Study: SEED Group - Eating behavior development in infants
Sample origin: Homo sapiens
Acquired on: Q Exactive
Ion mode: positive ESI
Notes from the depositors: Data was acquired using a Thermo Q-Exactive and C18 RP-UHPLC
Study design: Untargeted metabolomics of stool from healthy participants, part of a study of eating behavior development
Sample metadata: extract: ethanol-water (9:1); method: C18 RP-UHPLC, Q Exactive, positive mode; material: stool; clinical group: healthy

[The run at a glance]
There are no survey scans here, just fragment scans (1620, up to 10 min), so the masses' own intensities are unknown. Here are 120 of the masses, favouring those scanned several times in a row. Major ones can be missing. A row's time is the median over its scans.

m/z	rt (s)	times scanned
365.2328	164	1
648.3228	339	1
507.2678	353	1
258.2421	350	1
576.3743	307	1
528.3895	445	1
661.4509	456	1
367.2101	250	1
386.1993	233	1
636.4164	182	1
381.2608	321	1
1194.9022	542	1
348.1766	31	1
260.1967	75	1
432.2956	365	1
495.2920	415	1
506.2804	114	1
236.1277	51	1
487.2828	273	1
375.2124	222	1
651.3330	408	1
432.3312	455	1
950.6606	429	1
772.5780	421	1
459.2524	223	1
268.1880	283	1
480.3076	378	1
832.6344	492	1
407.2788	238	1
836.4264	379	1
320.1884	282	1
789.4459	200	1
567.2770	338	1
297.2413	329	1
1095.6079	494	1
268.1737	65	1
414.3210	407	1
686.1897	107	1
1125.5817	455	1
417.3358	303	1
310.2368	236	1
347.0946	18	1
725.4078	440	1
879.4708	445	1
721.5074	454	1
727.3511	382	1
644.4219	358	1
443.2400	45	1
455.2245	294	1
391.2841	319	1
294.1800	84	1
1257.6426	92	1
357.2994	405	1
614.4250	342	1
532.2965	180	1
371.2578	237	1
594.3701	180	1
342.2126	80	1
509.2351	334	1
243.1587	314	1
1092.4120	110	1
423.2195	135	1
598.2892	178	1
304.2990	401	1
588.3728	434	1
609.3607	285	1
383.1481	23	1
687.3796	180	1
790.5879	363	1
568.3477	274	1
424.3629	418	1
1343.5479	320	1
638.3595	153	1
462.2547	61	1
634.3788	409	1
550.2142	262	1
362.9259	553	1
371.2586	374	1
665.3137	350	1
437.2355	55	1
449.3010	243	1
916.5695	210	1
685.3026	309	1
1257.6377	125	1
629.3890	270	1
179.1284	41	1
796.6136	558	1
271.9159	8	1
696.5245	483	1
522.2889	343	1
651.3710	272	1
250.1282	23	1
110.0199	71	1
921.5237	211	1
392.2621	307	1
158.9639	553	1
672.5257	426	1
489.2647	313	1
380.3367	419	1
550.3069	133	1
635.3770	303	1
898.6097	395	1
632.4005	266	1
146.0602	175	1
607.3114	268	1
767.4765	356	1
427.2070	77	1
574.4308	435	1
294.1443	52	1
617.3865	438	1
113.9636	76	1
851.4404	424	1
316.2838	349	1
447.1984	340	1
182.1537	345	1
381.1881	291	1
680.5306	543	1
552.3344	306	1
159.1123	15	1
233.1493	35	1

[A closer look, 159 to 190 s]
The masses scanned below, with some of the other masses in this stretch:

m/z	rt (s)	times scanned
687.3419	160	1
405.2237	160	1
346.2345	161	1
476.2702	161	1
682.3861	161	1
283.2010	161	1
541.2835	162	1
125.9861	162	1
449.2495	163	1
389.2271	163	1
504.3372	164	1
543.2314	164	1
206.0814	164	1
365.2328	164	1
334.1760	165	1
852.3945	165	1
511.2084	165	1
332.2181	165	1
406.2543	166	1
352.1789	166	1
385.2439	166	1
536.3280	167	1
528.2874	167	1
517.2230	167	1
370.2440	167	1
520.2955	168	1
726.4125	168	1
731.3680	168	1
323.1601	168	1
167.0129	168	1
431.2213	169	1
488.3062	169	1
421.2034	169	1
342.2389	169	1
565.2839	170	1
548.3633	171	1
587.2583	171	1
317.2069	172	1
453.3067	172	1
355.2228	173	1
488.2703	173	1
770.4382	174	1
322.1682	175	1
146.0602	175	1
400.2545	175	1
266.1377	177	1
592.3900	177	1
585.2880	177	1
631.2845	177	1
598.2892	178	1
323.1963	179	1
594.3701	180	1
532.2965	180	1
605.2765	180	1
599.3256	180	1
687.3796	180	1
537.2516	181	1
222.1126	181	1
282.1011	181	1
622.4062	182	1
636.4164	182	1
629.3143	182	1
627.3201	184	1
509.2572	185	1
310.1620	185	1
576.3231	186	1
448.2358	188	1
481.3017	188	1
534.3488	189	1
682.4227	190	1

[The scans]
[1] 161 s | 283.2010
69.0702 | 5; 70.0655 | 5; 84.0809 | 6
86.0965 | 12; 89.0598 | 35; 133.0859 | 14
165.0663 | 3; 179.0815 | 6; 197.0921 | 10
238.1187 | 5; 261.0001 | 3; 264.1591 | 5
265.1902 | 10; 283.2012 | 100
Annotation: Ion formula probably C15H27N2O3+.
Annotated peaks: 69.0702: C5H9+; 70.0655: C4H8N+; 84.0809: C5H10N+; 86.0965: C5H12N+; 197.0921: C9H13N2O3+; 265.1902: C15H25N2O2+; 283.2012: C15H27N2O3+ precursor

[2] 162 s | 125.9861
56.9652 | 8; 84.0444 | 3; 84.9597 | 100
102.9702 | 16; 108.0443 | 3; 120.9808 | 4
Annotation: Likely calcium adduct ion: CaC3H4NO2+.

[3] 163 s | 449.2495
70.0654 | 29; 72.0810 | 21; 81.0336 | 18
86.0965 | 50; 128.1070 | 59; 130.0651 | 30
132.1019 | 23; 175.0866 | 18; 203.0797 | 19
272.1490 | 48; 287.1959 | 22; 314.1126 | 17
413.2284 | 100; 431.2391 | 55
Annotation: C20H37N2O9+; most likely C20H36N2O9 as [M+H]+. No structure assigned. A better scan would help confirm this.
Annotated peaks: 70.0654: C4H8N+; 72.0810: C4H10N+; 81.0336: C5H5O+; 86.0965: C5H12N+; 128.1070: C7H14NO+; 130.0651: C9H8N+; 132.1019: C6H14NO2+; 175.0866: C10H11N2O+; 272.1490: C13H22NO5+; 287.1959: C14H27N2O4+; 413.2284: C20H33N2O7+; 431.2391: C20H35N2O8+

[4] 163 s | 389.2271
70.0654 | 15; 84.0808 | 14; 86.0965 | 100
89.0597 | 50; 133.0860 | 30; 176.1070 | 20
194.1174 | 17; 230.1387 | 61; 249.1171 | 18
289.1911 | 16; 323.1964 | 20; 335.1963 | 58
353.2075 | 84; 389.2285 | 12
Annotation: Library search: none. Candidate ion formulas, none certain: C18H33N2O7+, score 0.65. If right, neutral C18H32N2O7, [M+H]+. If C18H33N2O7+: assigned product ions: 353.2075 C18H29N2O5+, 335.1963 C18H27N2O4+, 323.1964 C17H27N2O4+, 289.1911 C17H25N2O2+, 230.1387 C11H20NO4+, 194.1174 C11H16NO2+, 176.1070 C11H14NO+, 89.0597 C4H9O2+, 86.0965 C5H12N+, 84.0808 C5H10N+, 70.0654 C4H8N+. Mass differences fit 2 H2O to 353.2075, 3 H2O to 335.1963.

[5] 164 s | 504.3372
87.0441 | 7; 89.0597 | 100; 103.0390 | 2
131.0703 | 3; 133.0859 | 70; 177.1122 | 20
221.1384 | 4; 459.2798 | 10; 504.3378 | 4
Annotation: [M+NH4]+ of C22H46O11; best candidate, uncertain: CCOCCOCCOCCOCCOCCOCCOCCOCCOCCOCCO. Likely class: Organooxygen compounds.
Annotated peaks: 87.0441: C4H7O2+; 89.0597: C4H9O2+; 177.1122: C8H17O4+; 459.2798: C20H43O11+; 504.3378: C22H50NO11+ precursor
Candidates for C22H46O11 [M+NH4]+, with the chance of each: CCOCCOCCOCCOCCOCCOCCOCCOCCOCCOCCO: 0.64; OCCOCCOCCOCCOCCCCOCCOCCOCCOCCOCCO: 0.03; other: 0.33

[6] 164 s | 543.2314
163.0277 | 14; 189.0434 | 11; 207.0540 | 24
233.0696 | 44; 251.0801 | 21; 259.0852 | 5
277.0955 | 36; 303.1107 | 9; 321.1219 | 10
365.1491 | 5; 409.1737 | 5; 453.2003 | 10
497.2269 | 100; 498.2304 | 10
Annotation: Ion formula probably C26H36N2NaO9+. This ion alone may not settle the call.
Annotated peaks: 189.0434: C11H6N2Na+; 303.1107: C17H16N2NaO2+; 321.1219: C17H18N2NaO3+; 497.2269: C25H34N2NaO7+

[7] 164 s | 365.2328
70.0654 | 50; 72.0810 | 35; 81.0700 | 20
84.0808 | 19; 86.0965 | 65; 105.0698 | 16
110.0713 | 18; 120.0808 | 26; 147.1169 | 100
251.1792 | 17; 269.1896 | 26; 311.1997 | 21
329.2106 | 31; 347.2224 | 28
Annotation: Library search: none. Candidate ion formulas, none certain: C22H29N4O+, score 0.38. Mass differences fit H2O to 347.2224, 2 H2O to 329.2106. Low-mass fragments fit 147.1169 C11H15+, 120.0808 C8H10N+, 105.0698 C8H9+, 86.0965 C5H12N+, 84.0808 C5H10N+, 81.0700 C6H9+, 72.0810 C4H10N+, 70.0654 C4H8N+.

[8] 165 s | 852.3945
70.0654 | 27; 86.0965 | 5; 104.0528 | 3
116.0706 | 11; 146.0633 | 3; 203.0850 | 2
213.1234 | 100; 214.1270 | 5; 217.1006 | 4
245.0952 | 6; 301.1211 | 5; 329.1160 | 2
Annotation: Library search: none. No formula scored well. Low-mass fragments fit 116.0706 C5H10NO2+, 86.0965 C5H12N+, 70.0654 C4H8N+.

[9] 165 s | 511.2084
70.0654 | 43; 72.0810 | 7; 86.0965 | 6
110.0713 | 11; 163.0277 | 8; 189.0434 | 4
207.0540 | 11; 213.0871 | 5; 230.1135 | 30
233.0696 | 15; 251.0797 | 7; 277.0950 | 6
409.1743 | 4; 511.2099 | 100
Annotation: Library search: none. No formula scored well. Low-mass fragments fit 86.0965 C5H12N+, 72.0810 C4H10N+, 70.0654 C4H8N+.

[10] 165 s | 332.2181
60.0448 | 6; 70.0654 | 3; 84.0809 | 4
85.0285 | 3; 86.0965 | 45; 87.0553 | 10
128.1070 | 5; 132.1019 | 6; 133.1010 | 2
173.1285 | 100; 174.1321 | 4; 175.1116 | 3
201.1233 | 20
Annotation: C15H30N3O5+; most likely C15H29N3O5 as [M+H]+. No structure assigned. Likely class: Carboxylic acids and derivatives.
Annotated peaks: 60.0448: C2H6NO+; 86.0965: C5H12N+; 87.0553: C3H7N2O+; 128.1070: C7H14NO+; 132.1019: C6H14NO2+; 173.1285: C8H17N2O2+; 201.1233: C9H17N2O3+
Candidates for C15H29N3O5 [M+H]+, with the chance of each: Ser-Ile-Ile, CCC(C)C(NC(=O)C(NC(=O)C(N)CO)C(C)CC)C(=O)O: 0.16; Ser-Ile-Leu, CCC(C)C(NC(=O)C(N)CO)C(=O)NC(CC(C)C)C(=O)O: 0.10; Ser-Leu-Leu, CC(C)CC(NC(=O)C(CC(C)C)NC(=O)C(N)CO)C(=O)O: 0.04; Ser-Leu-Ile, CCC(C)C(NC(=O)C(CC(C)C)NC(=O)C(N)CO)C(=O)O: 0.04; other: 0.66

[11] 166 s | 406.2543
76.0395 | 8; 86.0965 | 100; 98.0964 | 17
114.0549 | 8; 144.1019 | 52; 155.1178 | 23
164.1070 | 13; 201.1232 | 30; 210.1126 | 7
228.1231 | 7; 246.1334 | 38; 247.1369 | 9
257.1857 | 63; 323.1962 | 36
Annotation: Ion formula probably C18H36N3O7+.
Annotated peaks: 76.0395: C2H6NO2+; 86.0965: C5H12N+; 98.0964: C6H12N+; 114.0549: C5H8NO2+; 144.1019: C7H14NO2+; 155.1178: C8H15N2O+; 164.1070: C10H14NO+; 201.1232: C9H17N2O3+; 210.1126: C11H16NO3+; 228.1231: C11H18NO4+; 246.1334: C11H20NO5+; 257.1857: C13H25N2O3+; 323.1962: C17H27N2O4+

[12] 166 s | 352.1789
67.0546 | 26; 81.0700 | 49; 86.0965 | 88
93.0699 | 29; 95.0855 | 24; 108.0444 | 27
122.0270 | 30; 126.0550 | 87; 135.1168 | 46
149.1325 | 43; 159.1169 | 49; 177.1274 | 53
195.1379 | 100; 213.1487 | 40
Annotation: Ion formula probably C15H30NO6S+.
Annotated peaks: 67.0546: C5H7+; 81.0700: C6H9+; 86.0965: C5H12N+; 93.0699: C7H9+; 95.0855: C7H11+; 108.0444: C6H6NO+; 122.0270: C3H8NO2S+; 126.0550: C6H8NO2+; 135.1168: C10H15+; 149.1325: C11H17+; 159.1169: C12H15+; 177.1274: C12H17O+; 195.1379: C12H19O2+; 213.1487: C12H21O3+

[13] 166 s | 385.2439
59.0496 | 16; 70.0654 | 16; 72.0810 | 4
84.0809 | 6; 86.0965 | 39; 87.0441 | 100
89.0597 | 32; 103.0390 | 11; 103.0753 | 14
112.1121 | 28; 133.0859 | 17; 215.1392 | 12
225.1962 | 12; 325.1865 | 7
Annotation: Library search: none. Candidate ion formulas, none certain: C18H33N4O5+, score 0.32. Low-mass fragments fit 112.1121 C7H14N+, 103.0390 C4H7O3+, 89.0597 C4H9O2+, 87.0441 C4H7O2+, 86.0965 C5H12N+, 84.0809 C5H10N+, 70.0654 C4H8N+, 59.0496 C3H7O+.

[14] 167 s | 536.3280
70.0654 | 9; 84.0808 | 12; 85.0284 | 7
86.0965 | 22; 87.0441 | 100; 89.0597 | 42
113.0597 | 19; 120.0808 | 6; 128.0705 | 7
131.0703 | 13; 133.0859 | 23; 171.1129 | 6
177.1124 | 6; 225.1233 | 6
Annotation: Ion formula probably C22H50NO13+.
Annotated peaks: 85.0284: C4H5O2+; 87.0441: C4H7O2+; 89.0597: C4H9O2+; 113.0597: C6H9O2+; 131.0703: C6H11O3+; 177.1124: C8H17O4+

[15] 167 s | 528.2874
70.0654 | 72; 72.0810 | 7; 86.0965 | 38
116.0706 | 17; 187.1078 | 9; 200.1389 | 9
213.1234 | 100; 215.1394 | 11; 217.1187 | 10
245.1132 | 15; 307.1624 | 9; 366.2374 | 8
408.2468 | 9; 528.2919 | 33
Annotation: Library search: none. No formula scored well. Low-mass fragments fit 116.0706 C5H10NO2+, 86.0965 C5H12N+, 72.0810 C4H10N+, 70.0654 C4H8N+.

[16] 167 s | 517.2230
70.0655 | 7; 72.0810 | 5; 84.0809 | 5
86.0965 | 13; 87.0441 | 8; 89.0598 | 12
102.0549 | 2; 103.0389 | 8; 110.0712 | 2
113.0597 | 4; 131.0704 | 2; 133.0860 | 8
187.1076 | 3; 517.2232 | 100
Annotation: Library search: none. Candidate ion formulas, none certain: C19H37N2O14+, score 0.21. Low-mass fragments fit 131.0704 C6H11O3+, 103.0389 C4H7O3+, 102.0549 C4H8NO2+, 89.0598 C4H9O2+, 87.0441 C4H7O2+, 86.0965 C5H12N+, 84.0809 C5H10N+, 72.0810 C4H10N+, 70.0655 C4H8N+.

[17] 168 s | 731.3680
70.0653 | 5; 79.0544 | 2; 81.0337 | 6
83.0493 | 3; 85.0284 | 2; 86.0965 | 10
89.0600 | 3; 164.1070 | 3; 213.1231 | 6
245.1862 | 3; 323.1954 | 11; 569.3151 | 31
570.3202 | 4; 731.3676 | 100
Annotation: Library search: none. No formula scored well. Mass differences fit C6H10O5 to 569.3151. Low-mass fragments fit 89.0600 C4H9O2+, 86.0965 C5H12N+, 85.0284 C4H5O2+, 81.0337 C5H5O+, 79.0544 C6H7+, 70.0653 C4H8N+.

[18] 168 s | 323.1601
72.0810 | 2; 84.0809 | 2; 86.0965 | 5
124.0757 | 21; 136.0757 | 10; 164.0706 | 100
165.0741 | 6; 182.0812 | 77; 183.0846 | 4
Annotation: Ion formula probably C16H23N2O5+.
Annotated peaks: 86.0965: C5H12N+; 124.0757: C7H10NO+; 136.0757: C8H10NO+; 164.0706: C9H10NO2+; 182.0812: C9H12NO3+

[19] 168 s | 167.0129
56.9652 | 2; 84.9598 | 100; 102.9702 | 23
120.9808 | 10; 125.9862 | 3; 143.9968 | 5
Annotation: Likely inorganic or metal-containing ion.

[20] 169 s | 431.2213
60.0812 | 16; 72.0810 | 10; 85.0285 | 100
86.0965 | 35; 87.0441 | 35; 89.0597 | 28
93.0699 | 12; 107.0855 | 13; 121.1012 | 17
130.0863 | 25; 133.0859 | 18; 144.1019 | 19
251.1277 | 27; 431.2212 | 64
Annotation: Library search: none. No formula scored well. Low-mass fragments fit 107.0855 C8H11+, 93.0699 C7H9+, 89.0597 C4H9O2+, 87.0441 C4H7O2+, 86.0965 C5H12N+, 85.0285 C4H5O2+, 72.0810 C4H10N+, 60.0812 C3H10N+.

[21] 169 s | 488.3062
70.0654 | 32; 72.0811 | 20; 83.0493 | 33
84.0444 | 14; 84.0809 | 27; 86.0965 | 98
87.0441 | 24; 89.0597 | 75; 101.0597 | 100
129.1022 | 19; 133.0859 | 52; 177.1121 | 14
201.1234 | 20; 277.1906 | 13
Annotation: Ion formula probably C21H46NO11+. A better scan would help confirm this.
Annotated peaks: 83.0493: C5H7O+; 87.0441: C4H7O2+; 89.0597: C4H9O2+; 101.0597: C5H9O2+; 177.1121: C8H17O4+

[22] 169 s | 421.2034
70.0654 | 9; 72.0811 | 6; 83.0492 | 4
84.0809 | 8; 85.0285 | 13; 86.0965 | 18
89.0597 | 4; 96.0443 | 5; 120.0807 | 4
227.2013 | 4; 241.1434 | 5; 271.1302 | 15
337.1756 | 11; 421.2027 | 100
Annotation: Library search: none. No formula scored well. Low-mass fragments fit 120.0807 C8H10N+, 89.0597 C4H9O2+, 86.0965 C5H12N+, 85.0285 C4H5O2+, 84.0809 C5H10N+, 72.0811 C4H10N+, 70.0654 C4H8N+.

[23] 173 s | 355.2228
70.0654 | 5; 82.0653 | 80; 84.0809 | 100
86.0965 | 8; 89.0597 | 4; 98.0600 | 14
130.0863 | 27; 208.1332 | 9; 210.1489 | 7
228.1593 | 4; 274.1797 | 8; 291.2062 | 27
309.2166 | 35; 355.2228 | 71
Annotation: Ion formula probably C18H31N2O5+. This ion alone may not settle the call.
Annotated peaks: 70.0654: C4H8N+; 82.0653: C5H8N+; 84.0809: C5H10N+; 86.0965: C5H12N+; 98.0600: C5H8NO+; 130.0863: C6H12NO2+; 208.1332: C12H18NO2+; 210.1489: C12H20NO2+; 228.1593: C12H22NO3+; 274.1797: C17H24NO2+; 291.2062: C17H27N2O2+; 309.2166: C17H29N2O3+; 355.2228: C18H31N2O5+ precursor

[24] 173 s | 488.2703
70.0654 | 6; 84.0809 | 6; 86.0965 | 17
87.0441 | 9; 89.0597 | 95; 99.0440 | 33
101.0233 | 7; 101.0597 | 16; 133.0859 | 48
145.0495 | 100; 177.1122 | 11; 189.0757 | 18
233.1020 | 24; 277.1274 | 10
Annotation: C20H42NO12+; most likely C20H38O12 as [M+NH4]+. No structure assigned.
Annotated peaks: 87.0441: C4H7O2+; 89.0597: C4H9O2+; 99.0440: C5H7O2+; 101.0233: C4H5O3+; 101.0597: C5H9O2+; 145.0495: C6H9O4+; 177.1122: C8H17O4+; 189.0757: C8H13O5+; 233.1020: C10H17O6+
Candidates for C20H38O12 [M+NH4]+, with the chance of each: O=C(O)CCC(=O)OCCOCCOCCOCCOCCOCCOCCOCCO (in silico): 0.19; other: 0.81

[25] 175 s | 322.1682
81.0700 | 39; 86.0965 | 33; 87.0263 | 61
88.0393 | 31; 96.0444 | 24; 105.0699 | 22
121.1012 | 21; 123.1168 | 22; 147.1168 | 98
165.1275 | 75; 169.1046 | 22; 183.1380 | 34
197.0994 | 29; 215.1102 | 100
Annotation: C14H28NO5S+; most likely C14H27NO5S as [M+H]+. No structure assigned.
Annotated peaks: 81.0700: C6H9+; 86.0965: C5H12N+; 87.0263: C4H7S+; 88.0393: C3H6NO2+; 96.0444: C5H6NO+; 105.0699: C8H9+; 123.1168: C9H15+; 147.1168: C11H15+; 165.1275: C11H17O+; 169.1046: C10H17S+; 183.1380: C11H19O2+; 197.0994: C11H17OS+; 215.1102: C11H19O2S+

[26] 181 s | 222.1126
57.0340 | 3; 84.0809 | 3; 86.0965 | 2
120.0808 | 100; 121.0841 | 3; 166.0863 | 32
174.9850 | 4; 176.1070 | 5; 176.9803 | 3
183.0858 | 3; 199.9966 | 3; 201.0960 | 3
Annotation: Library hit: CCC(=O)NC(Cc1ccccc1)C(=O)O; C12H15NO3; [M+H]+.
Annotated peaks: 57.0340: C3H5O+; 120.0808: C8H10N+ phenylalanine immonium; 166.0863: C9H12NO2+ (*NC(Cc1ccccc1)C(=O)O); 176.1070: C11H14NO+

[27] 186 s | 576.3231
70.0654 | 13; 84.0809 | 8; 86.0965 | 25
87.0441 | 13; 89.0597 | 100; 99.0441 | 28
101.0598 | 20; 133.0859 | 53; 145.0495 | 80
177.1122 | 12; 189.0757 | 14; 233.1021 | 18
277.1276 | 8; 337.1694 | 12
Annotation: Composition C24H50NO14+; not identified further.
Annotated peaks: 87.0441: C4H7O2+; 89.0597: C4H9O2+; 99.0441: C5H7O2+; 101.0598: C5H9O2+; 145.0495: C6H9O4+; 177.1122: C8H17O4+; 189.0757: C8H13O5+; 233.1021: C10H17O6+; 277.1276: C12H21O7+

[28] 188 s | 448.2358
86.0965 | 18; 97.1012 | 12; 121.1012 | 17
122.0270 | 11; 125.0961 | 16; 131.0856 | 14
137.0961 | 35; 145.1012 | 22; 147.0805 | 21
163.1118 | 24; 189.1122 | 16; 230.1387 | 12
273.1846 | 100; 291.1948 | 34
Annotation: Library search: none. Candidate ion formulas, none certain: C21H38NO7S+, score 0.54. If C21H38NO7S+: peaks explained: 291.1948 C18H27O3+, 273.1846 C18H25O2+, 230.1387 C11H20NO4+, 189.1122 C9H17O4+, 163.1118 C11H15O+, 147.0805 C10H11O+, 145.1012 C11H13+, 137.0961 C9H13O+, 131.0856 C10H11+, 125.0961 C8H13O+, 122.0270 C3H8NO2S+, 97.1012 C7H13+, 86.0965 C5H12N+.

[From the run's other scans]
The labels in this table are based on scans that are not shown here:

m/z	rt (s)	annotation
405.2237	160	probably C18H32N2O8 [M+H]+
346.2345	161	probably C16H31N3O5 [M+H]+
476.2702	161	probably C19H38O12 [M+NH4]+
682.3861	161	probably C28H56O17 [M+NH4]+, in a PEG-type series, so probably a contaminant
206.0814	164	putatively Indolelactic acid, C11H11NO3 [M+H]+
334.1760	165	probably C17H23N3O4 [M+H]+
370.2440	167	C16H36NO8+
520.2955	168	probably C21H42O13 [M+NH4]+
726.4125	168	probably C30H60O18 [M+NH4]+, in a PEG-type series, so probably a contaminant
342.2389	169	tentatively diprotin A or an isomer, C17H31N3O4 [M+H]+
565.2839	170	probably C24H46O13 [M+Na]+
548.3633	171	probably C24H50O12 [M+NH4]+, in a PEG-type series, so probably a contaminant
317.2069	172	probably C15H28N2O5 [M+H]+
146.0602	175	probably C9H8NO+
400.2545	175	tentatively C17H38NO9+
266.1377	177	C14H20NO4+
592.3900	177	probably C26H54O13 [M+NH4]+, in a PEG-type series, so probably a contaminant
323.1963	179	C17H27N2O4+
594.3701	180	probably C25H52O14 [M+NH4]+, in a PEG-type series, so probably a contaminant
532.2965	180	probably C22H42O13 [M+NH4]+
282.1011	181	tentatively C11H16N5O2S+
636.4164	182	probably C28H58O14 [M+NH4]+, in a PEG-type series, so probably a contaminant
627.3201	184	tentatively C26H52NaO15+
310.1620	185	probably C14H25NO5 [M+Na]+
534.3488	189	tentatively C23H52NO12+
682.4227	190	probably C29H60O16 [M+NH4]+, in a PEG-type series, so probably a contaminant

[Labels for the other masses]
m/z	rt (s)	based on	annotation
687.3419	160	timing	probably [M+Na]+ of the molecule that gives 682.3861 (C28H56O17), in a PEG-type series, so probably a contaminant
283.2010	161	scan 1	tentatively C15H27N2O3+
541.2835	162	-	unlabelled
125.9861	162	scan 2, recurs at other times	probably a calcium adduct ion (perhaps background, or a peak's tail)
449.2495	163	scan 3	probably C20H36N2O9 [M+H]+
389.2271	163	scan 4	unlabelled
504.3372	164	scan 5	tentatively CCOCCOCCOCCOCCOCCOCCOCCOCCOCCOCCO, C22H46O11 [M+NH4]+, usually a lab contaminant
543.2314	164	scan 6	tentatively C26H36N2NaO9+
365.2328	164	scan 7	unlabelled
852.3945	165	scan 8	unlabelled
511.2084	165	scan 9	unlabelled
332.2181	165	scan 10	probably C15H29N3O5 [M+H]+
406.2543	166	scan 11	tentatively C18H36N3O7+
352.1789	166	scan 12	tentatively C15H30NO6S+
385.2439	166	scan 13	unlabelled
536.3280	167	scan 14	tentatively C22H50NO13+
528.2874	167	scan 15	unlabelled
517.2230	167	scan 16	unlabelled
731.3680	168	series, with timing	probably [M+Na]+ of the molecule that gives 726.4125 (C30H60O18), in a PEG-type series, so probably a contaminant
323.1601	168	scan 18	tentatively C16H23N2O5+
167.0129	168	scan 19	probably an inorganic or metal-containing ion
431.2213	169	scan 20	unlabelled
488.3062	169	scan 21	tentatively C21H46NO11+
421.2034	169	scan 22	unlabelled
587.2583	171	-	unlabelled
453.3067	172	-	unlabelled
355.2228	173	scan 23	tentatively C18H31N2O5+
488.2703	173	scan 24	probably C20H38O12 [M+NH4]+
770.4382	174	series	likely an ethoxylated polymer, one of a series 44.026 Da apart in neutral mass
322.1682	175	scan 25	probably C14H27NO5S [M+H]+
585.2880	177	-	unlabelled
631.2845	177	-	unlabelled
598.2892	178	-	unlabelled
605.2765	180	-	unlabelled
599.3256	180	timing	probably [M+Na]+ of the molecule that gives 594.3701 (C25H52O14), in a PEG-type series, so probably a contaminant
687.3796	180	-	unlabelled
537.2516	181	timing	probably [M+Na]+ of the molecule that gives 532.2965 (C22H42O13)
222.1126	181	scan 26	putatively CCC(=O)NC(Cc1ccccc1)C(=O)O, C12H15NO3 [M+H]+
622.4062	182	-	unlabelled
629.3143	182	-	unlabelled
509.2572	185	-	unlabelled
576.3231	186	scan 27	C24H50NO14+
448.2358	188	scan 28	unlabelled
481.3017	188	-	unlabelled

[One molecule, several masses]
- At 161 s, 2 masses probably come from one molecule, C28H56O17, in a PEG-type series, so probably a contaminant: 682.3861 [M+NH4]+ and 687.3419 [M+Na]+.
- At 168 s, 2 masses probably come from one molecule, C30H60O18, in a PEG-type series, so probably a contaminant: 726.4125 [M+NH4]+ and 731.3680 [M+Na]+.
- At 180 s, 2 masses probably come from one molecule, C25H52O14, in a PEG-type series, so probably a contaminant: 594.3701 [M+NH4]+ and 599.3256 [M+Na]+.
- At 180 s, 2 masses probably come from one molecule, C22H42O13: 532.2965 [M+NH4]+ and 537.2516 [M+Na]+.